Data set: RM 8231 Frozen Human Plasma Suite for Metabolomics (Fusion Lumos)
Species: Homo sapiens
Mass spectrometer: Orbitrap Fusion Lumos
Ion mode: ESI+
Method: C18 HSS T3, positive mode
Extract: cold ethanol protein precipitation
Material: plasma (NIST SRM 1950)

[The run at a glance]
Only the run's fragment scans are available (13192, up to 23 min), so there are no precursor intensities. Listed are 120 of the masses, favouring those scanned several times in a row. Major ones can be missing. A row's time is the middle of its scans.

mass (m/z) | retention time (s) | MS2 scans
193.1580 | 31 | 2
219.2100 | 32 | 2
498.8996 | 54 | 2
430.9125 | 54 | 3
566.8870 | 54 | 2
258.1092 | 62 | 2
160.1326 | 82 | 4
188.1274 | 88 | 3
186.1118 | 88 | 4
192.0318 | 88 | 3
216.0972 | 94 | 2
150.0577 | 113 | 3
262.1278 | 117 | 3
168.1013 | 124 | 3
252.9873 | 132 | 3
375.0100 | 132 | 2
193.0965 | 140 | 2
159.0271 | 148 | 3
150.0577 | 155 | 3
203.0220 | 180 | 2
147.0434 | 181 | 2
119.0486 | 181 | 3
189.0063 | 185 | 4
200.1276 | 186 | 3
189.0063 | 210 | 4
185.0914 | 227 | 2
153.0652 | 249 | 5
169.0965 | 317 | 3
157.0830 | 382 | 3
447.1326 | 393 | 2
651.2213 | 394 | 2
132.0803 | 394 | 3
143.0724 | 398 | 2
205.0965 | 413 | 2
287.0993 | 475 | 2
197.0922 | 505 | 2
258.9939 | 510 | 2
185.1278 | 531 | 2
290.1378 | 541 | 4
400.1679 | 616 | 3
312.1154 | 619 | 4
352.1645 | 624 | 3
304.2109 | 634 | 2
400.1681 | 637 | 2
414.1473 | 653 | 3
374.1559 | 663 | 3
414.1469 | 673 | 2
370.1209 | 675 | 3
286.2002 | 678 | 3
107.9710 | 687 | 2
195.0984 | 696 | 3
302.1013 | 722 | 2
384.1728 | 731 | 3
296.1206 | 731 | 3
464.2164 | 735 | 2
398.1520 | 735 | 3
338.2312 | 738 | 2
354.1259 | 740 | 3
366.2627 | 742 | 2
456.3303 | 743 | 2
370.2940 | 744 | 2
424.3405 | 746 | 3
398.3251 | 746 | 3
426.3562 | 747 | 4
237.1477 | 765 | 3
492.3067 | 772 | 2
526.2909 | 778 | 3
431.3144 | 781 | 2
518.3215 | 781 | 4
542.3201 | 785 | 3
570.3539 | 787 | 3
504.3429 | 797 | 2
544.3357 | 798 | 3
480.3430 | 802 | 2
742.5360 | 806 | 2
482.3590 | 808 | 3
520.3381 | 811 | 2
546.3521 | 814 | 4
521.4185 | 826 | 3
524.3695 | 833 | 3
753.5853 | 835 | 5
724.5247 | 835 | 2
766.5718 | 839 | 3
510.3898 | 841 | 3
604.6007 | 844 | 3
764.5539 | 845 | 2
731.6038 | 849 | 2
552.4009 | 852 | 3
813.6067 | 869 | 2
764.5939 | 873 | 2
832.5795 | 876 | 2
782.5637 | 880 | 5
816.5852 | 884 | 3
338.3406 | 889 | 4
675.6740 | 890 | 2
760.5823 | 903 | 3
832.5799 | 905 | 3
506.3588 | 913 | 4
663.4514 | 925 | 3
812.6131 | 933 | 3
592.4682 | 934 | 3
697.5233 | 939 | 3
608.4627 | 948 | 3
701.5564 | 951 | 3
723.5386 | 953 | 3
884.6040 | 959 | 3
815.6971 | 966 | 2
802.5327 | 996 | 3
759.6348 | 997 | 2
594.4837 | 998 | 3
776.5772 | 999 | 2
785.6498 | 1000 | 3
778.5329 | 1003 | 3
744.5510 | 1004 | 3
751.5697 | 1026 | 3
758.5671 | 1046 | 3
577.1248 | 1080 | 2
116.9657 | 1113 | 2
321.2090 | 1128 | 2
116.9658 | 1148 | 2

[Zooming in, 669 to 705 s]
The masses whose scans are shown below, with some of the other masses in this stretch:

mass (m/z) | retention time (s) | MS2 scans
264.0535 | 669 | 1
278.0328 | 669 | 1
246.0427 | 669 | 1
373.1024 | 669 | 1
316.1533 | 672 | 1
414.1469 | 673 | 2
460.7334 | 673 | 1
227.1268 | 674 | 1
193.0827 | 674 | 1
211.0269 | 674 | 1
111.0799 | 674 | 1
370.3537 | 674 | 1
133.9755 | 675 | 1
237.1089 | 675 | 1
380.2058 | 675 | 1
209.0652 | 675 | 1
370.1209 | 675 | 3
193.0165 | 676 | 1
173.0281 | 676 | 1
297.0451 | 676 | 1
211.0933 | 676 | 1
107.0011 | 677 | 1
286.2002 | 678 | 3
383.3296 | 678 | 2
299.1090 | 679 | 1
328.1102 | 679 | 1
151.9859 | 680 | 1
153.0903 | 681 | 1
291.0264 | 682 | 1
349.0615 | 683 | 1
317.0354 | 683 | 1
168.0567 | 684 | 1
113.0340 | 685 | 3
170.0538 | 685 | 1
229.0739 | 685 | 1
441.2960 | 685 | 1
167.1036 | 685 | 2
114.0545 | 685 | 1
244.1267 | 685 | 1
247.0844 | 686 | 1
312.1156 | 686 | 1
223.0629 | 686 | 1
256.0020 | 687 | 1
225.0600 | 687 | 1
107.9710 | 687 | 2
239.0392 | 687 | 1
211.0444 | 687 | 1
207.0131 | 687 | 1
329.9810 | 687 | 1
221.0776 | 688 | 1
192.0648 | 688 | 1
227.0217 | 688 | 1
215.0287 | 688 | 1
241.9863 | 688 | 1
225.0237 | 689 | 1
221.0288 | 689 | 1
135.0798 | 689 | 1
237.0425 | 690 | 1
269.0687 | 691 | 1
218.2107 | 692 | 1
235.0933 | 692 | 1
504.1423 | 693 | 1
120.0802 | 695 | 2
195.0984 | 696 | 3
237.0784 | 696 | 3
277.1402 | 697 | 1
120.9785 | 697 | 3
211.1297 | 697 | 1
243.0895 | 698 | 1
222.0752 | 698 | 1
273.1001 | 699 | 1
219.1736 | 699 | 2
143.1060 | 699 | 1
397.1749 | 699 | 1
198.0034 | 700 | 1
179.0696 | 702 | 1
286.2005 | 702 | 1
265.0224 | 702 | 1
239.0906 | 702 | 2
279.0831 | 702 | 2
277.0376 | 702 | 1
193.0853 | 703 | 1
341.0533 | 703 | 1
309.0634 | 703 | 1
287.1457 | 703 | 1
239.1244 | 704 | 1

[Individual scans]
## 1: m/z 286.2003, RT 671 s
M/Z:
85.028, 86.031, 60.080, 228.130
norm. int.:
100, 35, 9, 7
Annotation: CAR 8:1, C15H27NO4, [M+H]+; acylcarnitine by its class-specific fragments.
Assigned peaks: 60.080 C3H10N+ | 85.028 C4H5O2+

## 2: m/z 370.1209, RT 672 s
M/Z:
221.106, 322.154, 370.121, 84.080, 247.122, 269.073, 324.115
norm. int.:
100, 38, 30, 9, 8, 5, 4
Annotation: Likely formula C19H19N3O3S ([M+H]+, ion C19H20N3O3S+). (p = 0.98). Likely class: Benzothiazepines.
Structure candidates for C19H19N3O3S [M+H]+, most likely first: O=C(O)CN1CCN(C2=Nc3ccccc3S(=O)c3ccccc32)CC1 (in silico), p=0.22 | other, p=0.78
Assigned peaks: 84.080 C5H10N+ | 221.106 C15H13N2+ | 247.122 C17H15N2+ | 269.073 C15H13N2OS+ | 322.154 C19H20N3O2+ | 324.115 C18H18N3OS+ | 370.121 precursor

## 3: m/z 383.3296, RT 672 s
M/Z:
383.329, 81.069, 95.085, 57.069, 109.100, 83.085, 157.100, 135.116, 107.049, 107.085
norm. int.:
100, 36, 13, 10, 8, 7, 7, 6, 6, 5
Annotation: [M+H]+ of C27H42O; a weak lead is 3,5-cholestadien-7-one, CC(C)CCCC(C)C1CCC2C3C(=O)C=C4C=CCCC4(C)C3CCC12C or something close to it. (p = 0.51). Likely class: Steroids and steroid derivatives.
Structure candidates for C27H42O [M+H]+, most likely first: 3,5-cholestadien-7-one, CC(C)CCCC(C)C1CCC2C3C(=O)C=C4C=CCCC4(C)C3CCC12C, p=0.41 | CC(C)CCCC(C)C1CCC2C3=CC=C4CC(=O)CCC4(C)C3CCC21C, p=0.20 | CC(C)CCCC(C)C1CCC2C3=CC(=O)C4CC=CCC4(C)C3CCC21C, p=0.06 | other, p=0.33
Assigned peaks: 57.069 C4H9+ | 81.069 C6H9+ | 83.085 C6H11+ | 95.085 C7H11+ | 107.049 C7H7O+ | 107.085 C8H11+ | 109.100 C8H13+ | 135.116 C10H15+ | 157.100 C12H13+ | 383.329 precursor

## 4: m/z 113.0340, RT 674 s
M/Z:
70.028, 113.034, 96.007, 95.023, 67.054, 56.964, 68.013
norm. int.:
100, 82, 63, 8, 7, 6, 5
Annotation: Tentatively Uracil, O=c1cc[nH]c(=O)[nH]1 (C4H4N2O2, [M+H]+). (p = 0.61). Likely class: Diazines.
Structure candidates for C4H4N2O2 [M+H]+, most likely first: Uracil, O=c1cc[nH]c(=O)[nH]1, p=0.61 | other, p=0.39
Assigned peaks: 68.013 C3H2NO+ | 70.028 C3H4NO+ | 95.023 C4H3N2O+ | 96.007 C4H2NO2+ | 113.034 precursor

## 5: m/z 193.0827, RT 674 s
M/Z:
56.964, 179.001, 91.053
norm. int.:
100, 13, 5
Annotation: Ion formula probably C9H14NaO3+. Much of the strong signal is not assigned to this ion.

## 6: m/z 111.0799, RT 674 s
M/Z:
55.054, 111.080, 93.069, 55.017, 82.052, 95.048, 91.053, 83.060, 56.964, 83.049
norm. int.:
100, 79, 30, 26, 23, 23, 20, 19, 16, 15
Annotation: The ion is C7H11O+. (p = 0.93).
Assigned peaks: 55.017 C3H3O+ | 55.054 C4H7+ | 83.049 C5H7O+ | 93.069 C7H9+ | 95.048 C6H7O+ | 111.080 precursor

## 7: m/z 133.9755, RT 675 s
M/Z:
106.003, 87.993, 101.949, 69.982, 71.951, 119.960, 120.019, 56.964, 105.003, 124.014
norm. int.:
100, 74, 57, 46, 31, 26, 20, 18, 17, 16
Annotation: Losses from the precursor: CH4O to 101.949.

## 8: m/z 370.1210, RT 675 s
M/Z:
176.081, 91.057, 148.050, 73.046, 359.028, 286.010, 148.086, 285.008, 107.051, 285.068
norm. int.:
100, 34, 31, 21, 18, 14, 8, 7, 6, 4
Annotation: Likely formula C19H19N3O3S ([M+H]+, ion C19H20N3O3S+). (p = 0.91). Likely class: Benzothiazepines. A better scan would help confirm this.
Structure candidates for C19H19N3O3S [M+H]+, most likely first: O=C(O)CN1CCN(C2=Nc3ccccc3S(=O)c3ccccc32)CC1 (in silico), p=0.20 | other, p=0.80
Assigned peaks: 91.057 C4H11S+ | 107.051 C4H11OS+ | 148.050 C7H6N3O+ | 148.086 C8H10N3+ | 176.081 C9H10N3O+ | 285.068 C15H13N2O2S+

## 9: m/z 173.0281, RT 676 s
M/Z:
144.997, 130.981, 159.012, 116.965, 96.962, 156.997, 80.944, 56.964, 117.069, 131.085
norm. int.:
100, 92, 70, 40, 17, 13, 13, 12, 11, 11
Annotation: Reads as inorganic or metal-containing ion. A better scan would help confirm this. (p = 0.78)

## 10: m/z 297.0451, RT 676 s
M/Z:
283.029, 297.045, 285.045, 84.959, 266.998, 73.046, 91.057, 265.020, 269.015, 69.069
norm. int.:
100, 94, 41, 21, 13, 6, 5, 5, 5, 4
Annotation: Tentative formulas, best first: C13H14ClN2O2S+ 0.31.

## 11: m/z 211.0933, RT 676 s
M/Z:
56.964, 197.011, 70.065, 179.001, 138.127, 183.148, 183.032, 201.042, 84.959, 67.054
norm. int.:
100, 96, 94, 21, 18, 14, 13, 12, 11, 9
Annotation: Fragments with one fitting formula: 70.065 C4H8N+, 67.054 C5H7+.

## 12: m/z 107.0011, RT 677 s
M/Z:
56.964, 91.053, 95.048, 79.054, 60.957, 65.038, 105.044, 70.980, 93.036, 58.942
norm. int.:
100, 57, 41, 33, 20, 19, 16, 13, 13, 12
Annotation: Losses from the precursor: 2 H2O to 70.980.

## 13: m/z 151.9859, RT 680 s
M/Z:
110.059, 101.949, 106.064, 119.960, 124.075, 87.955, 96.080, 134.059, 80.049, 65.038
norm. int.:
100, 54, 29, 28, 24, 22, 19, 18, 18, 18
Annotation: Losses from the precursor: CH4O to 119.960.

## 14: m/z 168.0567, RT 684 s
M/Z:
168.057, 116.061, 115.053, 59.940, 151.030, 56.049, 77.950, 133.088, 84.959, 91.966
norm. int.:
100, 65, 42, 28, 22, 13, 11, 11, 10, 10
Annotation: Ion formula probably C9H11ClN+. (p = 0.70).
Assigned peaks: 56.049 C3H6N+ | 116.061 C9H8+• | 151.030 C9H8Cl+ | 168.057 precursor

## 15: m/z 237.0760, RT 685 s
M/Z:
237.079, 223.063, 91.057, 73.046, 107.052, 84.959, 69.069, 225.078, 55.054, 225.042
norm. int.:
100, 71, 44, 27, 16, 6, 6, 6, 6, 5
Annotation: Reads as siloxane background ion. (p = 0.95)

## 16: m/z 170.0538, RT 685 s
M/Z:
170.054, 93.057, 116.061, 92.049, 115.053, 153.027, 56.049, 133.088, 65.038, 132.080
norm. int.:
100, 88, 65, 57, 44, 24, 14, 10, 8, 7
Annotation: Losses from the precursor: NH3 to 153.027. Fragments with one fitting formula: 92.049 C6H6N+, 56.049 C3H6N+.

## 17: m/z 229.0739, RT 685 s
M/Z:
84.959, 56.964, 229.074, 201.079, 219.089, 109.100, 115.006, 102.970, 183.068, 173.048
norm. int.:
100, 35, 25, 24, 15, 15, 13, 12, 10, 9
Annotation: Probably not a sample metabolite as such: calcium adduct ion, CaC9H17O4+. (p = 0.57)

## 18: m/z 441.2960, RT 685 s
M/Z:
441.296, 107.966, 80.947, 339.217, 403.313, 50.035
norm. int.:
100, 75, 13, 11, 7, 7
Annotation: Ion formula probably C26H42NaO4+. A better scan would help confirm this.

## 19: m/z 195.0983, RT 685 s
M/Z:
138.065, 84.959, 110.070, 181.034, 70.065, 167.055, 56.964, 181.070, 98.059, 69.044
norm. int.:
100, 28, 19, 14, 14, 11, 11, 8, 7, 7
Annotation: Fragments with one fitting formula: 138.065 C6H8N3O+, 110.070 C5H8N3+, 70.065 C4H8N+. Tentative formulas, best first: C7H11N6O+ 0.11.

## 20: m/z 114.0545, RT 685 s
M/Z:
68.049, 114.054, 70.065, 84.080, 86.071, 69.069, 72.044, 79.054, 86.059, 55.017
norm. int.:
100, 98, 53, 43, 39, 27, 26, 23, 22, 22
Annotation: Likely formula C5H7NO2 ([M+H]+, ion C5H8NO2+). (p = 0.87).
Assigned peaks: 55.017 C3H3O+ | 68.049 C4H6N+ | 70.065 C4H8N+ | 72.044 C3H6NO+ | 86.059 C4H8NO+ | 114.054 precursor

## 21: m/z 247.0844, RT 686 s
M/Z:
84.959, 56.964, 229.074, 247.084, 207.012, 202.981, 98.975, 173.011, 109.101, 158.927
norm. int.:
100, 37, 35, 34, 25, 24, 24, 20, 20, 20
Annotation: Probably not a sample metabolite as such: calcium adduct ion, CaC9H19O5+. (p = 0.56)

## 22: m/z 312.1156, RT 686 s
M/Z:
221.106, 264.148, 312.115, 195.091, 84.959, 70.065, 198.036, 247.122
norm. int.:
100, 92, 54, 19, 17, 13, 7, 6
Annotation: [M+H]+ of C17H17N3OS; a weak lead is 6-piperazin-1-ylbenzo[b][1,4]benzothiazepine 11-oxide, O=S1c2ccccc2N=C(N2CCNCC2)c2ccccc21 or something close to it. (p = 0.53). Likely class: Benzothiazepines.
Structure candidates for C17H17N3OS [M+H]+, most likely first: 6-piperazin-1-ylbenzo[b][1,4]benzothiazepine 11-oxide, O=S1c2ccccc2N=C(N2CCNCC2)c2ccccc21, p=0.45 | other, p=0.55
Assigned peaks: 70.065 C4H8N+ | 195.091 C13H11N2+ | 198.036 C12H8NS+ | 221.106 C15H13N2+ | 247.122 C17H15N2+ | 264.148 C17H18N3+ | 312.115 precursor

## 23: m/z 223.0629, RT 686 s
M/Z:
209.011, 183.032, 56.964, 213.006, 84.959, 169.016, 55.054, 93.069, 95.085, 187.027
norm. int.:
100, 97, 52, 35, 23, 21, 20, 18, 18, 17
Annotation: Probably not a sample metabolite as such: calcium adduct ion, CaC10H15O3+. (p = 0.70)

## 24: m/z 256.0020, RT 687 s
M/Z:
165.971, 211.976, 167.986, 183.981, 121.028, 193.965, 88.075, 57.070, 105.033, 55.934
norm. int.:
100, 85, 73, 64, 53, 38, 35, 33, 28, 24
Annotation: Probably not a sample metabolite as such: iron adduct ion, FeC9H12O5+. (p = 0.81)

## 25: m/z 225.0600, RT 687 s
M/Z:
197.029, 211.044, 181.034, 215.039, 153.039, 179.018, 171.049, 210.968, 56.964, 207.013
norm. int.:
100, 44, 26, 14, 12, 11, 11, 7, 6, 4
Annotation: Losses from the precursor: C2H4 to 197.029, C2H6O to 179.018. Tentative formulas, best first: C8H17O3S2+ 0.16.

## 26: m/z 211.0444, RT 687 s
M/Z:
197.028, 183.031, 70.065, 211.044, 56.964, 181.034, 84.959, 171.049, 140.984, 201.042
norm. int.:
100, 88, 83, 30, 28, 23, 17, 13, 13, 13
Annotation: Losses from the precursor: CH2O to 181.034.

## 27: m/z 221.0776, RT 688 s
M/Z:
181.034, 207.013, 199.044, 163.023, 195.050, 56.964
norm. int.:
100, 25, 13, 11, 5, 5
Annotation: Ion formula probably C10H14NaO4+. The call may need more than this one scan. Much of the strong signal is not assigned to this ion.

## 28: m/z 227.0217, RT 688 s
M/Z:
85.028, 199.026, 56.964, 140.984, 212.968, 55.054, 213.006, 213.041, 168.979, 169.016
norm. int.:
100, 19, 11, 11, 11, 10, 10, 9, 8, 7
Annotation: Reads as metal adduct ion. (p = 0.58)

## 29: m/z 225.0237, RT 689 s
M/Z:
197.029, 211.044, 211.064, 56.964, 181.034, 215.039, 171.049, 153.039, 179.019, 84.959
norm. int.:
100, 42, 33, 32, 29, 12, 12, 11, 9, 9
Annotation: Losses from the precursor: CO to 197.029, CO2 to 181.034.

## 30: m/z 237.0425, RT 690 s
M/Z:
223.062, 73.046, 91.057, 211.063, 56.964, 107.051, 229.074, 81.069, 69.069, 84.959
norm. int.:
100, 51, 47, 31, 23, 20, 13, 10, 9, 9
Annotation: Fragments with one fitting formula: 81.069 C6H9+, 69.069 C5H9+.

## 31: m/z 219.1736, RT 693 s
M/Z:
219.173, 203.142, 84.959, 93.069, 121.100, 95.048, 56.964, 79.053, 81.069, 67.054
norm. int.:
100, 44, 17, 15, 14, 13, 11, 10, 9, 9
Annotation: Fragments with one fitting formula: 121.100 C9H13+, 95.048 C6H7O+, 93.069 C7H9+, 81.069 C6H9+, 79.053 C6H7+, 67.054 C5H7+.

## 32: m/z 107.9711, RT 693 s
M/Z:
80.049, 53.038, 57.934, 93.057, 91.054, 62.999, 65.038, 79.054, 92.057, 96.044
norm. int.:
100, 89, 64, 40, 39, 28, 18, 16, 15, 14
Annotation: Not annotated.

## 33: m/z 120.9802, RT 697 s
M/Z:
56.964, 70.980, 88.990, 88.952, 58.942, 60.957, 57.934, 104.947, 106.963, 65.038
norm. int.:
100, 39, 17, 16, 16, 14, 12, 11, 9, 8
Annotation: Reads as inorganic or metal-containing ion. (p = 0.80)

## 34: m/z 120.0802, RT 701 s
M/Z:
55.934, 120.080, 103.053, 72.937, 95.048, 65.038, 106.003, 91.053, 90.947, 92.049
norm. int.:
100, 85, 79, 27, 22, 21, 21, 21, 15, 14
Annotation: The ion is C8H10N+.

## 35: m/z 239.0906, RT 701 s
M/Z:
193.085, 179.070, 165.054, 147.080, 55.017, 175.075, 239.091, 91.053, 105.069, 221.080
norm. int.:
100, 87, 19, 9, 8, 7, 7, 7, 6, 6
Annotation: Likely formula C12H14O5 ([M+H]+, ion C12H15O5+). (p = 0.80).
Structure candidates for C12H14O5 [M+H]+, most likely first: 3-carboxy-4-methyl-5-propylene-2-furanpropanoic acid, CC=Cc1oc(CCC(=O)O)c(C(=O)O)c1C, p=0.40 | 3,4-dimethyl-5-carboxyethyl-2-furanacrylic acid, Cc1c(C=CC(=O)O)oc(CCC(=O)O)c1C, p=0.05 | other, p=0.55
Assigned peaks: 55.017 C3H3O+ | 91.053 C7H7+ | 105.069 C8H9+ | 147.080 C10H11O+ | 165.054 C9H9O3+ | 175.075 C11H11O2+ | 179.070 C10H11O3+ | 193.085 C11H13O3+ | 239.091 precursor

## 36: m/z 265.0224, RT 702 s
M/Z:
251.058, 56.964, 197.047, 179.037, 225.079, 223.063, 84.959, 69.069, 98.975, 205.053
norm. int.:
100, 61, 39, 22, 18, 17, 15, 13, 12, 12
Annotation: Losses from the precursor: C6H12O6 to 84.959.

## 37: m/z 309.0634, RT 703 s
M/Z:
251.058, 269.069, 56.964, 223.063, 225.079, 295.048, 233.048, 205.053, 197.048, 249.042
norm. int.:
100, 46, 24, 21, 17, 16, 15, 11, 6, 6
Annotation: Reads as metal adduct ion. (p = 0.88)

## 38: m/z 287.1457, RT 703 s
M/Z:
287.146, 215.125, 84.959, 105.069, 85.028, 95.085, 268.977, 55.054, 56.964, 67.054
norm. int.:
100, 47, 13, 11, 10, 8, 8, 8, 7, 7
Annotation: Ion formula probably C12H24NaO6+. A better scan would help confirm this. (p = 0.78).
Assigned peaks: 55.054 C4H7+ | 67.054 C5H7+ | 85.028 C4H5O2+ | 95.085 C7H11+ | 105.069 C8H9+ | 215.125 C9H20NaO4+ | 287.146 precursor

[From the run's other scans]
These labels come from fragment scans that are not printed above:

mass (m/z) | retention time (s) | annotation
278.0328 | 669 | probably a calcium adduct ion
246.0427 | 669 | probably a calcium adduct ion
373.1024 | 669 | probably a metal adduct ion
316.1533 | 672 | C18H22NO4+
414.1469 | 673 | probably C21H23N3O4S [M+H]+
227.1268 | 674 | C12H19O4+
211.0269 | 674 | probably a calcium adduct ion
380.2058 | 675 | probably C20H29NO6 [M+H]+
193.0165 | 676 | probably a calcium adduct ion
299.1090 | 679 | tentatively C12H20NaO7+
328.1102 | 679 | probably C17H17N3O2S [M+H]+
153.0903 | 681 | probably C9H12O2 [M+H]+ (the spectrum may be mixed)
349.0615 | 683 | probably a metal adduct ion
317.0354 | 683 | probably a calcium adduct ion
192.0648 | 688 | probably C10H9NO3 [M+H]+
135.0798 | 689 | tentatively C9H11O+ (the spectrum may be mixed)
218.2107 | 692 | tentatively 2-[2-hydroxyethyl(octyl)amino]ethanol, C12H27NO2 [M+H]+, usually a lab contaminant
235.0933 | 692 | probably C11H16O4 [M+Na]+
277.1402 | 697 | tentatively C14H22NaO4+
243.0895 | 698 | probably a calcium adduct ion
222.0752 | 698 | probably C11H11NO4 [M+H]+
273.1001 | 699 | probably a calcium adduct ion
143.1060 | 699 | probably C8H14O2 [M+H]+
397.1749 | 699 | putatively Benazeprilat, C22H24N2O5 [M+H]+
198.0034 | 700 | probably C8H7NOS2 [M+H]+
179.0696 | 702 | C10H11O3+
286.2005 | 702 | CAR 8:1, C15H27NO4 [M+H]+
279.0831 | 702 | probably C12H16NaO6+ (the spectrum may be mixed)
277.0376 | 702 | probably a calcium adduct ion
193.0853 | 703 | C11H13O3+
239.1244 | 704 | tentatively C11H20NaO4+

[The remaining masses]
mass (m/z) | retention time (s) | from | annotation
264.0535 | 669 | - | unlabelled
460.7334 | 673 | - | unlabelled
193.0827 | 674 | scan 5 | tentatively C9H14NaO3+ (the spectrum may be mixed)
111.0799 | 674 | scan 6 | C7H11O+
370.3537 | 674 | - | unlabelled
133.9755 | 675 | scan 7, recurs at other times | unlabelled (perhaps background, or a peak's tail)
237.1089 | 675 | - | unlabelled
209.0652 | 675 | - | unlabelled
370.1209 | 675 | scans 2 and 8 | probably C19H19N3O3S [M+H]+
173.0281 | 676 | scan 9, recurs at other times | probably an inorganic or metal-containing ion (perhaps background, or a peak's tail)
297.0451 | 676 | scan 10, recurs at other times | unlabelled (perhaps background, or a peak's tail)
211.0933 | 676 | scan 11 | unlabelled
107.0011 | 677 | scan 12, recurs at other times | unlabelled (perhaps background, or a peak's tail)
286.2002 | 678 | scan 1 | CAR 8:1, C15H27NO4 [M+H]+
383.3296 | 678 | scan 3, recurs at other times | tentatively 3,5-cholestadien-7-one or an isomer, C27H42O [M+H]+ (perhaps background, or a peak's tail)
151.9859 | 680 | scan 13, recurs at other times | unlabelled (perhaps background, or a peak's tail)
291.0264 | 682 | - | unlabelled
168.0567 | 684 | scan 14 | tentatively C9H11ClN+
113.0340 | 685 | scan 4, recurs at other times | tentatively Uracil, C4H4N2O2 [M+H]+ (perhaps background, or a peak's tail)
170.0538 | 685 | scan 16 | unlabelled
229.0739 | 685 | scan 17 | probably a calcium adduct ion
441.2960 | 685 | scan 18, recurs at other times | tentatively C26H42NaO4+ (perhaps background, or a peak's tail)
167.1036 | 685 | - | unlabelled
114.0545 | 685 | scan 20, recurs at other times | probably C5H7NO2 [M+H]+ (perhaps background, or a peak's tail)
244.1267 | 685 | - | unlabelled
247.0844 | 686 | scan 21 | probably a calcium adduct ion
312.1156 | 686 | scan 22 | tentatively 6-piperazin-1-ylbenzo[b][1,4]benzothiazepine 11-oxide or an isomer, C17H17N3OS [M+H]+
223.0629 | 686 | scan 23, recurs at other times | probably a calcium adduct ion (perhaps background, or a peak's tail)
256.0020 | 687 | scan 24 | probably an iron adduct ion
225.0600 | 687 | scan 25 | unlabelled
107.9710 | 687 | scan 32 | unlabelled
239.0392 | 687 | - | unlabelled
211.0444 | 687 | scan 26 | unlabelled
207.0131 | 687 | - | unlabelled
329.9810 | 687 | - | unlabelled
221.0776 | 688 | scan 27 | tentatively C10H14NaO4+ (the spectrum may be mixed)
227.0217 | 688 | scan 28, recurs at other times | probably a metal adduct ion (perhaps background, or a peak's tail)
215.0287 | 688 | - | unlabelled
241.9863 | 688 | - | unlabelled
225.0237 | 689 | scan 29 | unlabelled
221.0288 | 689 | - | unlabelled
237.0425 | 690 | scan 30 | unlabelled
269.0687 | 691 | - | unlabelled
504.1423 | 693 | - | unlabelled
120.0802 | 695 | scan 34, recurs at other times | probably C8H10N+ (perhaps background, or a peak's tail)
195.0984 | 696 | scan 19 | unlabelled
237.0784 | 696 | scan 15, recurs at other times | probably a siloxane background ion (perhaps background, or a peak's tail)
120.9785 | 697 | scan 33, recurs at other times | probably an inorganic or metal-containing ion (perhaps background, or a peak's tail)
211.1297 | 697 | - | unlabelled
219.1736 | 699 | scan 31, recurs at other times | unlabelled (perhaps background, or a peak's tail)
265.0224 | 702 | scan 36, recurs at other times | unlabelled (perhaps background, or a peak's tail)
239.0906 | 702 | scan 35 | probably C12H14O5 [M+H]+
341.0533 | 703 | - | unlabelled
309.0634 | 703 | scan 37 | probably a metal adduct ion
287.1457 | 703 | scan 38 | tentatively C12H24NaO6+